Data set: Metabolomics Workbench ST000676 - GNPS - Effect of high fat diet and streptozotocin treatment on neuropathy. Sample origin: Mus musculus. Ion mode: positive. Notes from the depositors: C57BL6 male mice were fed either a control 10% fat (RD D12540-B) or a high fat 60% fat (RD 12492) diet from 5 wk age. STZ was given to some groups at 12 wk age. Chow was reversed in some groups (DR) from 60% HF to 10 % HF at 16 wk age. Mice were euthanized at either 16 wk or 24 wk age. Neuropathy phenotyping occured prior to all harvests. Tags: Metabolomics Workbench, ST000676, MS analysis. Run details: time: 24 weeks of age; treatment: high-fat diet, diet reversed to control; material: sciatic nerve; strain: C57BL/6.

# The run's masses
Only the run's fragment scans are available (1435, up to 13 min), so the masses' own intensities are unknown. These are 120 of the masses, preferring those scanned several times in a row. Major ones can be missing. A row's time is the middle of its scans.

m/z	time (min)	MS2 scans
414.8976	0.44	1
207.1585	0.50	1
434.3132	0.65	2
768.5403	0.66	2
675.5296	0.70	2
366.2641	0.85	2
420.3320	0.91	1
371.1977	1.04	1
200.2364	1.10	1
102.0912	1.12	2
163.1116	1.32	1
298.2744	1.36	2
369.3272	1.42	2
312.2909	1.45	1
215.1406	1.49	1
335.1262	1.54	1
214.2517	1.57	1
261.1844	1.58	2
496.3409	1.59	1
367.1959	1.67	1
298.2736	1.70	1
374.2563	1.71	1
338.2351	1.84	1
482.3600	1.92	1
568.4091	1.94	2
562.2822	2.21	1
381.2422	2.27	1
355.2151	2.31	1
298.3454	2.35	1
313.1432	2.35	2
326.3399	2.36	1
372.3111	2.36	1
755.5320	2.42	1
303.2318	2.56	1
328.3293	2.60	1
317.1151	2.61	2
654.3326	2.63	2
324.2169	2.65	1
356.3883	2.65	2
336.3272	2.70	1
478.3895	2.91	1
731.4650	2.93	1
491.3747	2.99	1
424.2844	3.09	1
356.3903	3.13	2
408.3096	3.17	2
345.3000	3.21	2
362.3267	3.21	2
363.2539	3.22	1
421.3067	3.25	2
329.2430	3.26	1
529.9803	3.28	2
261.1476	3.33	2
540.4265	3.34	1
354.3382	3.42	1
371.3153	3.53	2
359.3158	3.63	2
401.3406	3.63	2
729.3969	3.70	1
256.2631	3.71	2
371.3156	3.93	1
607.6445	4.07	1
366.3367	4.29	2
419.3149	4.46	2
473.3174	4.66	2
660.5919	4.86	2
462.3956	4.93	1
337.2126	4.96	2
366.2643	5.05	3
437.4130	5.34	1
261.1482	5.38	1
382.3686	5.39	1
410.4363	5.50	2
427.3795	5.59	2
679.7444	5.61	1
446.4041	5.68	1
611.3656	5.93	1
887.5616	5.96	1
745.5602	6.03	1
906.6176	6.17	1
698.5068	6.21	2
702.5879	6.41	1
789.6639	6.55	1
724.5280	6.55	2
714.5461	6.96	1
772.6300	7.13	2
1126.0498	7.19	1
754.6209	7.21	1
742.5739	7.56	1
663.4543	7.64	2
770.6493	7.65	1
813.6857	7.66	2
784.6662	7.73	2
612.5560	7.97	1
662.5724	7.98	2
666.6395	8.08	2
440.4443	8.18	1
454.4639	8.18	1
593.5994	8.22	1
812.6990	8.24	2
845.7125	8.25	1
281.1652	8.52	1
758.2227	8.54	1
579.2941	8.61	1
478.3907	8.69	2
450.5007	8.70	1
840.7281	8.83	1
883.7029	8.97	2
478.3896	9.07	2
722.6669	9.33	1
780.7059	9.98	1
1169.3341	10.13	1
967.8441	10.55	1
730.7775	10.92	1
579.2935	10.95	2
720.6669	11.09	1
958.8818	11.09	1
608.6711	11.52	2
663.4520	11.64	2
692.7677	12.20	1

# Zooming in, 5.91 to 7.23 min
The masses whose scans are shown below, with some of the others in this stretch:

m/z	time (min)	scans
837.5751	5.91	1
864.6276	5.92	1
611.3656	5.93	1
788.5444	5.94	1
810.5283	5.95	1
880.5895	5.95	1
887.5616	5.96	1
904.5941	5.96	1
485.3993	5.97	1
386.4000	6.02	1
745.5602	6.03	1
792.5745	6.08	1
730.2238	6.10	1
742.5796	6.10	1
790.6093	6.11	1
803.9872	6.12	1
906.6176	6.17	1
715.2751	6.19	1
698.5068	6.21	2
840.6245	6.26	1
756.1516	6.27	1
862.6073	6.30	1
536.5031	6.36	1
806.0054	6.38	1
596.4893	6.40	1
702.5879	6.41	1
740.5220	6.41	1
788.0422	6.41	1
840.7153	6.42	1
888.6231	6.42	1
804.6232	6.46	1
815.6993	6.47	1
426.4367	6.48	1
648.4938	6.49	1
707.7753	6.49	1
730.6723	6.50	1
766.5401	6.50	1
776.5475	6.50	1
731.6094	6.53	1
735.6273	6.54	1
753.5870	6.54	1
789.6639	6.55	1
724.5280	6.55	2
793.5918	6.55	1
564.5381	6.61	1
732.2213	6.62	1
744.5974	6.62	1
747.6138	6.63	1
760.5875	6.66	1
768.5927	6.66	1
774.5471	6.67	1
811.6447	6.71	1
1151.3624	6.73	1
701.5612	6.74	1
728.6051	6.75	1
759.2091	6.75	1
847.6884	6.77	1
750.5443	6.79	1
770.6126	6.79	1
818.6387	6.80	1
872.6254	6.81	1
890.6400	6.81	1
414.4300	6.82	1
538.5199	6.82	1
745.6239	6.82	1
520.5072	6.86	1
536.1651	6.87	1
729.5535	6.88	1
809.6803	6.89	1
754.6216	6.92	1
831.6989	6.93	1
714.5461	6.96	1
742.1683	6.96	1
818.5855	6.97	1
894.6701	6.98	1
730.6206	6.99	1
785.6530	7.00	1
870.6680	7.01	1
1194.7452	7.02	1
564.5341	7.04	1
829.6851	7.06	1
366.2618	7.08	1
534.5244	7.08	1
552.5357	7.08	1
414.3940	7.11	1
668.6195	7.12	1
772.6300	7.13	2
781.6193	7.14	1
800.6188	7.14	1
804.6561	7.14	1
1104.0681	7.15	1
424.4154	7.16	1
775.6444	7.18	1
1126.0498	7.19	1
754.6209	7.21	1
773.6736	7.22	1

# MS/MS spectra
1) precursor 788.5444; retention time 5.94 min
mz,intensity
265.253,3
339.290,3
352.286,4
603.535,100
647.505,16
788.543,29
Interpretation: phosphatidylserine; PS 36:2; C42H78NO10P; [M+H]+.
Assigned peaks: 788.543 C42H79NO10P+ (precursor) | 603.535 C39H71O4+ (C3H8NO6P lost)

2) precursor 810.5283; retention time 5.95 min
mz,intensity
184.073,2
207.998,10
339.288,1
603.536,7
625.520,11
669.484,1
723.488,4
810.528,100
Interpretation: Appears at about the same time as scan 1, and together they fit one molecule, C42H78NO10P, as [M+H]+ there and [M+Na]+ here. [M+Na]+ of PS 36:2, C42H78NO10P. This ion alone may not settle the call. (p = 0.91).
Assigned peaks: 810.528 C42H78NNaO10P+ (precursor) | 603.536 C39H71O4+ | 207.998 C3H8NNaO6P+

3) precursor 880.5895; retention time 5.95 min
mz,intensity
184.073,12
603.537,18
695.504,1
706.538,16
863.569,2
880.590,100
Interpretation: Best ion formula, uncertain: C45H87NO13P+. A better scan would help confirm this. (p = 0.79).
Assigned peaks: 880.590 C45H87NO13P+ (precursor) | 863.569 C45H84O13P+ (NH3 lost) | 706.538 C38H77NO8P+ (C7H10O5 lost) | 695.504 C40H71O9+ | 184.073 C5H15NO4P+

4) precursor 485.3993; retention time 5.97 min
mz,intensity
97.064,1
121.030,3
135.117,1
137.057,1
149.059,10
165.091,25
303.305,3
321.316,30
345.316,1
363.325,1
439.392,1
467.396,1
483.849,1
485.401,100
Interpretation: Best ion formula, uncertain: C32H53O3+. (p = 0.66).
Assigned peaks: 485.401 C32H53O3+ (precursor) | 363.325 C24H43O2+ (C8H10O lost) | 321.316 C22H41O+ (C10H12O2 lost) | 303.305 C22H39+ (C10H14O3 lost) | 165.091 C10H13O2+ | 149.059 C9H9O2+

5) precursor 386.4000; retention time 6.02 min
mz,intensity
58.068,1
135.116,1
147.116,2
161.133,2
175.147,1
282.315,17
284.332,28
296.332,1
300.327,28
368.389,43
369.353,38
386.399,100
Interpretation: Ion formula C24H52NO2+; adduct and structure open. (p = 0.99).
Assigned peaks: 386.399 C24H52NO2+ (precursor) | 368.389 C24H50NO+ (H2O lost) | 300.327 C19H42NO+ (C5H10O lost) | 284.332 C19H42N+ (C5H10O2 lost) | 282.315 C19H40N+ (C5H12O2 lost)

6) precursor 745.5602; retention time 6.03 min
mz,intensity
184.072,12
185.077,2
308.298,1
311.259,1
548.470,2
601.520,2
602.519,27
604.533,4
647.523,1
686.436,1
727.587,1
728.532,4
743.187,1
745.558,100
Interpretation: Best ion formula, uncertain: C41H79NO8P+. The selected precursor is its M+1 isotope peak. (p = 0.60)

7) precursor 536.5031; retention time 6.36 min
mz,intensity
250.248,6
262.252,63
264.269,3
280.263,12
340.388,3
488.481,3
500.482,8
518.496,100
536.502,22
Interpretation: Likely formula C34H65NO3 ([M+H]+, ion C34H66NO3+). (p = 1.00).
Assigned peaks: 536.502 C34H66NO3+ (precursor) | 518.496 C34H64NO2+ (H2O lost) | 500.482 C34H62NO+ (2 H2O lost) | 280.263 C18H34NO+ | 262.252 C18H32N+

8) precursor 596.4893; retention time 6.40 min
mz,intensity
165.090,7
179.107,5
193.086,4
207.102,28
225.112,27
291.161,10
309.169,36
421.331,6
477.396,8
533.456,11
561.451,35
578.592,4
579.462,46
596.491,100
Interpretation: Best ion formula, uncertain: C35H66NO6+. (p = 0.66).
Assigned peaks: 596.491 C35H66NO6+ (precursor) | 579.462 C35H63O6+ (NH3 lost) | 561.451 C35H61O5+ (H2O + NH3 lost) | 533.456 C34H61O4+ (CH5NO2 lost) | 421.331 C26H45O4+ (C9H21NO2 lost) | 309.169 C17H25O5+ | 225.112 C12H17O4+ | 207.102 C12H15O3+ | 193.086 C11H13O3+ | 179.107 C11H15O2+ | 165.090 C10H13O2+

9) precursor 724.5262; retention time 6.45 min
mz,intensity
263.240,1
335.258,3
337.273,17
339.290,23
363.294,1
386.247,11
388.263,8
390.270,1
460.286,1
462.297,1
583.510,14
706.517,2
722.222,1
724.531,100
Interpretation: A weak lead: PE O-36:5, C41H74NO7P, [M+H]+. (p = 0.64).
Assigned peaks: 724.531 C41H75NO7P+ (precursor) | 706.517 C41H73NO6P+ (H2O lost) | 583.510 C39H67O3+ (C2H8NO4P lost) | 462.297 C23H45NO6P+ | 339.290 C21H39O3+ | 337.273 C21H37O3+ | 335.258 C21H35O3+

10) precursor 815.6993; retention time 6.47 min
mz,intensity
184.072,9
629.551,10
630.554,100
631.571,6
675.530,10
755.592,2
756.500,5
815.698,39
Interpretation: Best ion formula, uncertain: C47H96N2O6P+.

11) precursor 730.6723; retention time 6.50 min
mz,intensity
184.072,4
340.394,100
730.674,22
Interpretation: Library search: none. Tentative formulas, best first: C47H88NO4+, score 0.75.

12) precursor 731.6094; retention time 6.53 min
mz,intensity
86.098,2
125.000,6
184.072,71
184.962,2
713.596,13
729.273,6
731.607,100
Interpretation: [M+H]+ of SM 36:1;O2, C41H83N2O6P (rule-based lipid annotation).
Assigned peaks: 731.607 C41H84N2O6P+ (precursor) | 713.596 C41H82N2O5P+ (H2O lost) | 184.072 C5H15NO4P+ | 125.000 C2H6O4P+

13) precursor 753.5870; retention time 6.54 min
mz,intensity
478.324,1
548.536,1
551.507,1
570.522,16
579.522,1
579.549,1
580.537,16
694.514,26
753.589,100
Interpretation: Elutes with scan 12, and together they fit one molecule, C41H83N2O6P, as [M+H]+ there and [M+Na]+ here. The ion is then C41H83N2NaO6P+.
Assigned peaks: 753.589 C41H83N2NaO6P+ (precursor) | 694.514 C38H74NNaO6P+ (C3H9N lost)

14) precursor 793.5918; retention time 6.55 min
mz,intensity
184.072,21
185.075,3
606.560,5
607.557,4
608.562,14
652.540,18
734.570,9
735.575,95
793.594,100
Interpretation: Best ion formula, uncertain: C46H83NO7P+. The selected precursor is its M+1 isotope peak.

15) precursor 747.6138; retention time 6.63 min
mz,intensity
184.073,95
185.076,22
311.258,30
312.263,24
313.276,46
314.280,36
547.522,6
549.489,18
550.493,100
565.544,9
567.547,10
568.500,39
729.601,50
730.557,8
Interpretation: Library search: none. Formula: undetermined. Mass differences fit H2O to 729.601, C6H12O6 to 567.547.

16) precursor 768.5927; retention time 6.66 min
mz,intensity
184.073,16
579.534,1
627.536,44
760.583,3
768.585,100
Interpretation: Likely formula C44H82NO7P ([M+H]+, ion C44H83NO7P+). (p = 0.75).
Assigned peaks: 768.585 C44H83NO7P+ (precursor) | 627.536 C41H71O4+ | 184.073 C5H15NO4P+

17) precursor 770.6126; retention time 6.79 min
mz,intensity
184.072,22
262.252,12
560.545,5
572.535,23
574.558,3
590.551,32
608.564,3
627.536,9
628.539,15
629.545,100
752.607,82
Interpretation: Likely formula C44H83NO9 ([M+H]+, ion C44H84NO9+). (p = 0.86). Likely class: Sphingolipids. A better scan would help confirm this.
Assigned peaks: 752.607 C44H82NO8+ (H2O lost) | 629.545 C41H73O4+ | 628.539 C41H72O4+• | 627.536 C41H71O4+ | 590.551 C38H72NO3+ (C6H12O6 lost) | 262.252 C18H32N+

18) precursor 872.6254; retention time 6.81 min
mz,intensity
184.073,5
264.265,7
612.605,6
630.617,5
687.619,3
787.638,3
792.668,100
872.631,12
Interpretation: Best ion formula, uncertain: C48H90NO10S+. (p = 0.62).
Assigned peaks: 872.631 C48H90NO10S+ (precursor) | 792.668 C48H90NO7+ (SO3 lost) | 630.617 C42H80NO2+ | 612.605 C42H78NO+

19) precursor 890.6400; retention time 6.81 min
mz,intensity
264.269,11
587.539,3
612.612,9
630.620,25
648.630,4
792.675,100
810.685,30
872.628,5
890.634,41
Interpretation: A weak lead: SHexCer 42:2;O2, C48H91NO11S, [M+H]+. (p = 0.64).
Assigned peaks: 890.634 C48H92NO11S+ (precursor) | 872.628 C48H90NO10S+ (H2O lost) | 810.685 C48H92NO8+ (SO3 lost) | 792.675 C48H90NO7+ (H2O4S lost) | 630.620 C42H80NO2+ | 612.612 C39H82NOS+ | 264.269 C18H34N+

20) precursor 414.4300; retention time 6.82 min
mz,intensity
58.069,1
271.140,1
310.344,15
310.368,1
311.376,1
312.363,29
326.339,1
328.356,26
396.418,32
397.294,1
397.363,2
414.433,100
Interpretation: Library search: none. Tentative formulas, best first: C26H56NO2+, score 0.95. If right, neutral C26H55NO2, [M+H]+. Assuming C26H56NO2+: peaks explained: 396.418 C26H54NO+, 328.356 C21H46NO+, 312.363 C21H46N+. Mass differences fit H2O to 396.418.

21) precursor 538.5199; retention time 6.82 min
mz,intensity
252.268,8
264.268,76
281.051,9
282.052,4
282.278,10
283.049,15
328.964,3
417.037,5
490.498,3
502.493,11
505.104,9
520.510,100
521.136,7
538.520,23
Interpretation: Cer 18:1;O2/16:0, C34H67NO3, [M+H]+; ceramide by its class-specific fragments.
Assigned peaks: 538.520 C34H68NO3+ (precursor) | 520.510 C34H66NO2+ (H2O lost) | 282.278 C18H36NO+ | 264.268 C18H34N+ | 252.268 C17H34N+

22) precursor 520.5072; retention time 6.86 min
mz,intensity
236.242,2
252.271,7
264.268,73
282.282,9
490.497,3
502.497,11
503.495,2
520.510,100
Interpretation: Comes out with scan 21, and together they fit one molecule, C34H67NO3, as [M+H]+ there and [M+H-H2O]+ here. The ion is then C34H66NO2+.
Assigned peaks: 520.510 C34H66NO2+ (precursor) | 502.497 C34H64NO+ (H2O lost) | 490.497 C33H64NO+ (CH2O lost) | 264.268 C18H34N+

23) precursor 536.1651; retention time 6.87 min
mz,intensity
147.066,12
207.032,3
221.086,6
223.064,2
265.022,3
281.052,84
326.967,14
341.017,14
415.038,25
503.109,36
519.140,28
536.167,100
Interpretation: Likely siloxane background ion. (p = 0.95)

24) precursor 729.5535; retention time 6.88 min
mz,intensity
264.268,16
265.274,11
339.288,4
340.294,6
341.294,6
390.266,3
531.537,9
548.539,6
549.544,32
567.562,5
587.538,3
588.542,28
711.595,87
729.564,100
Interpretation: Ion formula C40H78N2O7P+; adduct and structure open. This ion alone may not settle the call.

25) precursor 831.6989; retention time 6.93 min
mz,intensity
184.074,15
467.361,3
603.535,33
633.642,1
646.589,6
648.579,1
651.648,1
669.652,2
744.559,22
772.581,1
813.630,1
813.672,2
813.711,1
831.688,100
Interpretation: Best ion formula, uncertain: C47H96N2O7P+. (p = 0.63).
Assigned peaks: 831.688 C47H96N2O7P+ (precursor) | 646.589 C38H81NO4P+ (C9H15NO3 lost) | 467.361 C23H52N2O5P+ | 184.074 C5H15NO4P+

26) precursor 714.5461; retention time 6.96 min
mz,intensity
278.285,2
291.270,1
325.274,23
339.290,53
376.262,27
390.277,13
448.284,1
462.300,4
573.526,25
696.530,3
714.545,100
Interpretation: Best ion formula, uncertain: C40H77NO7P+.
Assigned peaks: 714.545 C40H77NO7P+ (precursor) | 696.530 C40H75NO6P+ (H2O lost) | 573.526 C38H69O3+ (C2H8NO4P lost) | 462.300 C23H45NO6P+ | 339.290 C21H39O3+ | 325.274 C20H37O3+

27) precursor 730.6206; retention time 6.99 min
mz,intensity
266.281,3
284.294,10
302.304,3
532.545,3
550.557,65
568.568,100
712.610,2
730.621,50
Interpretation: Probably HexCer 36:0;O2, C42H83NO8, as [M+H]+. (p = 0.81).
Assigned peaks: 730.621 C42H84NO8+ (precursor) | 568.568 C36H74NO3+ (C6H10O5 lost) | 550.557 C36H72NO2+ (C6H12O6 lost) | 284.294 C18H38NO+

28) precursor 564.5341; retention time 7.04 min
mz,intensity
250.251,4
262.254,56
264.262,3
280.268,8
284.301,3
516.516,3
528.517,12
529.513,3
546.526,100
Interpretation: A weak lead: Cer 36:2;O2, C36H69NO3, [M+H]+. (p = 0.58).
Assigned peaks: 546.526 C36H68NO2+ (H2O lost) | 262.254 C18H32N+

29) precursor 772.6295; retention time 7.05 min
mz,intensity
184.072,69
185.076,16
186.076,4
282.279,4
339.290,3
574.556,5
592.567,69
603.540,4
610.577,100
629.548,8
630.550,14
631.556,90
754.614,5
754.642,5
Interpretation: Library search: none. Formula: undetermined. Mass differences fit C6H10O5 to 610.577, C6H12O6 to 592.567.

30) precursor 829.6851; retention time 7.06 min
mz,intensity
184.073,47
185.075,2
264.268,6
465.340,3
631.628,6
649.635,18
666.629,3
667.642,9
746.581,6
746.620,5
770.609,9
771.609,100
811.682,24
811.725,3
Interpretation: Likely formula C47H93N2O7P ([M+H]+, ion C47H94N2O7P+). (p = 0.73).
Assigned peaks: 770.609 C44H85NO7P+ (C3H9N lost) | 746.620 C46H85NO4P+ | 667.642 C46H83O2+ | 264.268 C18H34N+ | 184.073 C5H15NO4P+

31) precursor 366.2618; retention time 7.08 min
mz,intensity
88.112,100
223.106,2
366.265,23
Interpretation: Best ion formula, uncertain: C21H36NO4+. (p = 0.85).
Assigned peaks: 366.265 C21H36NO4+ (precursor) | 88.112 C5H14N+

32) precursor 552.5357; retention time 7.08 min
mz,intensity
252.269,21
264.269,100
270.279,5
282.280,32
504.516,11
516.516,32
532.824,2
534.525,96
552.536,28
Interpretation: Level 3: Cer 18:1;O2/17:0 | C35H69NO3 | [M+H]+. Double-bond positions are not determined.
Assigned peaks: 552.536 C35H70NO3+ (precursor) | 534.525 C35H68NO2+ (H2O lost) | 516.516 C35H66NO+ (2 H2O lost) | 504.516 C34H66NO+ (CH4O2 lost) | 282.280 C18H36NO+ | 270.279 C17H36NO+ | 264.269 C18H34N+ | 252.269 C17H34N+

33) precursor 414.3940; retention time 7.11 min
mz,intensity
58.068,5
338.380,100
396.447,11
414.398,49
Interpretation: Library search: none. Tentative formulas, best first: C25H52NO3+, score 0.57. If right, neutral C25H51NO3, [M+H]+.

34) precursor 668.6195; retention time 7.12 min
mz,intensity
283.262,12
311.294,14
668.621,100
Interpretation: Best ion formula, uncertain: C41H82NO5+.
Assigned peaks: 668.621 C41H82NO5+ (precursor) | 311.294 C20H39O2+ | 283.262 C18H35O2+

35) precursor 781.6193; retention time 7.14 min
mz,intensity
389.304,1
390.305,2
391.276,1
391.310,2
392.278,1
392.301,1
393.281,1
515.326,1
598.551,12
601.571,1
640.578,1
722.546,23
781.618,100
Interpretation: Likely formula C43H87N2O6P ([M+Na]+, ion C43H87N2NaO6P+). (p = 0.89). Likely class: Sphingolipids.
Assigned peaks: 781.618 C43H87N2NaO6P+ (precursor) | 722.546 C40H78NNaO6P+ (C3H9N lost)

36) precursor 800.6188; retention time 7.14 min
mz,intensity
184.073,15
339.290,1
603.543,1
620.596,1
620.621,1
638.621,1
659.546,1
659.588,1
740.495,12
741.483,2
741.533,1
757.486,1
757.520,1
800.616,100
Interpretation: Ion formula C45H87NO8P+; adduct and structure open. (p = 0.97). Likely class: Glycerophospholipids.
Assigned peaks: 800.616 C45H87NO8P+ (precursor) | 638.621 C44H80NO+ | 620.596 C40H78NO3+ (C5H9O5P lost) | 339.290 C21H39O3+ | 184.073 C5H15NO4P+

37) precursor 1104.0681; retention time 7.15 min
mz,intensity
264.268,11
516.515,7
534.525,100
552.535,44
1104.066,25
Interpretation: Elutes with scan 32, and the two masses fit one molecule, C35H69NO3, as [M+H]+ there and [2M+H]+ here. That would make the ion C70H139N2O6+.

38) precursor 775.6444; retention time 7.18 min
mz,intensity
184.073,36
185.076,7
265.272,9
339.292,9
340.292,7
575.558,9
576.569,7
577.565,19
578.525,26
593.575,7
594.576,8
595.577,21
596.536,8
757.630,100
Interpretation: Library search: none. Formula: undetermined. Mass differences fit H2O to 757.630, C6H12O6 to 595.577.

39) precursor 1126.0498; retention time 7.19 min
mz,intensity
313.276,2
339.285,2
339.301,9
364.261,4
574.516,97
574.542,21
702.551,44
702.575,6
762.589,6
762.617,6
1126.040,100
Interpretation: Best ion formula, uncertain: C70H138N2NaO6+. This ion alone may not settle the call.

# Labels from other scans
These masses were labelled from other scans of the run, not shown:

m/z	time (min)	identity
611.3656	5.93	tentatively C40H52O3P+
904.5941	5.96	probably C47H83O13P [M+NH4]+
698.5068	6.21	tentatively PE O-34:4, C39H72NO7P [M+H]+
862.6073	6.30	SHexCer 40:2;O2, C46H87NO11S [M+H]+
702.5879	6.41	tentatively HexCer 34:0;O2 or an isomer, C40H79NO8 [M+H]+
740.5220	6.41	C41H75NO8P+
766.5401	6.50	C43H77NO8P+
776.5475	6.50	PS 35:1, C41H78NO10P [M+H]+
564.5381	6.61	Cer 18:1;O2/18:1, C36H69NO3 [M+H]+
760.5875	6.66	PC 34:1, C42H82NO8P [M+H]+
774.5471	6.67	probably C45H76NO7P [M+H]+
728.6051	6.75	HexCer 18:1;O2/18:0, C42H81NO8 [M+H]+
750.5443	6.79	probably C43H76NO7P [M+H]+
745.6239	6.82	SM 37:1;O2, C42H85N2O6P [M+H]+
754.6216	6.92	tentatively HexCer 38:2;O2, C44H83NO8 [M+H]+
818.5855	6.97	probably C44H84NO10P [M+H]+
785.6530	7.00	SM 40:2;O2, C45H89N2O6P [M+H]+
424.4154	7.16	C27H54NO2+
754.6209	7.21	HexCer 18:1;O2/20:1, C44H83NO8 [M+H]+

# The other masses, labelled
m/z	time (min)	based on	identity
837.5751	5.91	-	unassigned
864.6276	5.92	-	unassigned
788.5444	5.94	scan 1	PS 36:2, C42H78NO10P [M+H]+
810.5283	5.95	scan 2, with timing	probably [M+Na]+ of the molecule that gives 788.5444 (PS 36:2)
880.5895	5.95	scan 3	tentatively C45H87NO13P+
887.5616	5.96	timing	probably [M+H]+ of the molecule that gives 904.5941 (C47H83O13P)
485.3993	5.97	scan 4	tentatively C32H53O3+
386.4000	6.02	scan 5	C24H52NO2+
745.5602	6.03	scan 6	perhaps an isotope peak of C41H79NO8P+
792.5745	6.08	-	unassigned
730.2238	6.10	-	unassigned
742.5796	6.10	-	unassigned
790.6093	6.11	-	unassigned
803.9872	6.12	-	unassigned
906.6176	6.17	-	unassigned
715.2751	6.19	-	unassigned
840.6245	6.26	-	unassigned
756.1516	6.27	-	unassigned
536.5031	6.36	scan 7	probably C34H65NO3 [M+H]+
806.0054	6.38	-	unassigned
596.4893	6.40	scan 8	tentatively C35H66NO6+
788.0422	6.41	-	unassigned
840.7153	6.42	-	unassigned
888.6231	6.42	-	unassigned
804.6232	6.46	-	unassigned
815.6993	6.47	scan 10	tentatively C47H96N2O6P+
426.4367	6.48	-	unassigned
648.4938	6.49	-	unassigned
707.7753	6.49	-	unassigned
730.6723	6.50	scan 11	unassigned
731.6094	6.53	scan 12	SM 36:1;O2, C41H83N2O6P [M+H]+
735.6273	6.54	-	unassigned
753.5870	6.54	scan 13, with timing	probably [M+Na]+ of the molecule that gives 731.6094 (SM 36:1;O2)
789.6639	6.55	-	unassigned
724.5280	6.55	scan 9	tentatively PE O-36:5, C41H74NO7P [M+H]+
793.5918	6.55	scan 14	perhaps an isotope peak of C46H83NO7P+
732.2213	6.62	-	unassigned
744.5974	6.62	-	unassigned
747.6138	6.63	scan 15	unassigned
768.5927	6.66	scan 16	probably C44H82NO7P [M+H]+
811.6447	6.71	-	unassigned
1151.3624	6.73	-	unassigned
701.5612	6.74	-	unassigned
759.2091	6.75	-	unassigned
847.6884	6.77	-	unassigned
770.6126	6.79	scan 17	probably C44H83NO9 [M+H]+
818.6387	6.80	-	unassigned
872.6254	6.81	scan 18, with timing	probably [M+H-H2O]+ of the molecule that gives 890.6400 (tentatively SHexCer 42:2;O2)
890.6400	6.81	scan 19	tentatively SHexCer 42:2;O2, C48H91NO11S [M+H]+
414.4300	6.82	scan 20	unassigned
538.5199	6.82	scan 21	Cer 18:1;O2/16:0, C34H67NO3 [M+H]+
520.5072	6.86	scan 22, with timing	probably [M+H-H2O]+ of the molecule that gives 538.5199 (Cer 18:1;O2/16:0)
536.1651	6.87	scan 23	probably a siloxane background ion
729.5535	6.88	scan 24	probably C40H78N2O7P+
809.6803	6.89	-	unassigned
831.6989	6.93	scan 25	tentatively C47H96N2O7P+
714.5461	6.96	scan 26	tentatively C40H77NO7P+
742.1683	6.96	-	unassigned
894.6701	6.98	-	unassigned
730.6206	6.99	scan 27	likely HexCer 36:0;O2, C42H83NO8 [M+H]+
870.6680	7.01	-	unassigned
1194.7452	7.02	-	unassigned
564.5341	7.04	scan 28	tentatively Cer 36:2;O2, C36H69NO3 [M+H]+
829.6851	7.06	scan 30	probably C47H93N2O7P [M+H]+
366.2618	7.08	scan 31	tentatively C21H36NO4+
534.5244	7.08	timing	probably [M+H-H2O]+ of the molecule that gives 552.5357 (Cer 18:1;O2/17:0)
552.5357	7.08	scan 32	Cer 18:1;O2/17:0, C35H69NO3 [M+H]+
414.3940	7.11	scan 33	unassigned
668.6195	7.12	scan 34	tentatively C41H82NO5+
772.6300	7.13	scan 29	unassigned
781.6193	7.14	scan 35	probably C43H87N2O6P [M+Na]+
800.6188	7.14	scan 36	C45H87NO8P+
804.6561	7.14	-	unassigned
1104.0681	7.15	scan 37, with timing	probably [2M+H]+ of the molecule that gives 552.5357 (Cer 18:1;O2/17:0)
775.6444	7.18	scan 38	unassigned
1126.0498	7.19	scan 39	tentatively C70H138N2NaO6+
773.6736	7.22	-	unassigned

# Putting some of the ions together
- At 5.94 min, 2 masses probably come from one molecule, PS 36:2 (C42H78NO10P): 788.5444 [M+H]+ and 810.5283 [M+Na]+.
- At 5.96 min, 2 masses probably come from one molecule, C47H83O13P: 904.5941 [M+NH4]+ and 887.5616 [M+H]+.
- At 6.53 min, 2 masses probably come from one molecule, SM 36:1;O2 (C41H83N2O6P): 731.6094 [M+H]+ and 753.5870 [M+Na]+.
- At 6.81 min, 2 masses probably come from one molecule, tentatively SHexCer 42:2;O2 (C48H91NO11S): 890.6400 [M+H]+ and 872.6254 [M+H-H2O]+.
- At 6.82 min, 2 masses probably come from one molecule, Cer 18:1;O2/16:0 (C34H67NO3): 538.5199 [M+H]+ and 520.5072 [M+H-H2O]+.
- At 7.08 min, 3 masses probably come from one molecule, Cer 18:1;O2/17:0 (C35H69NO3): 552.5357 [M+H]+, 534.5244 [M+H-H2O]+ and 1104.0681 [2M+H]+.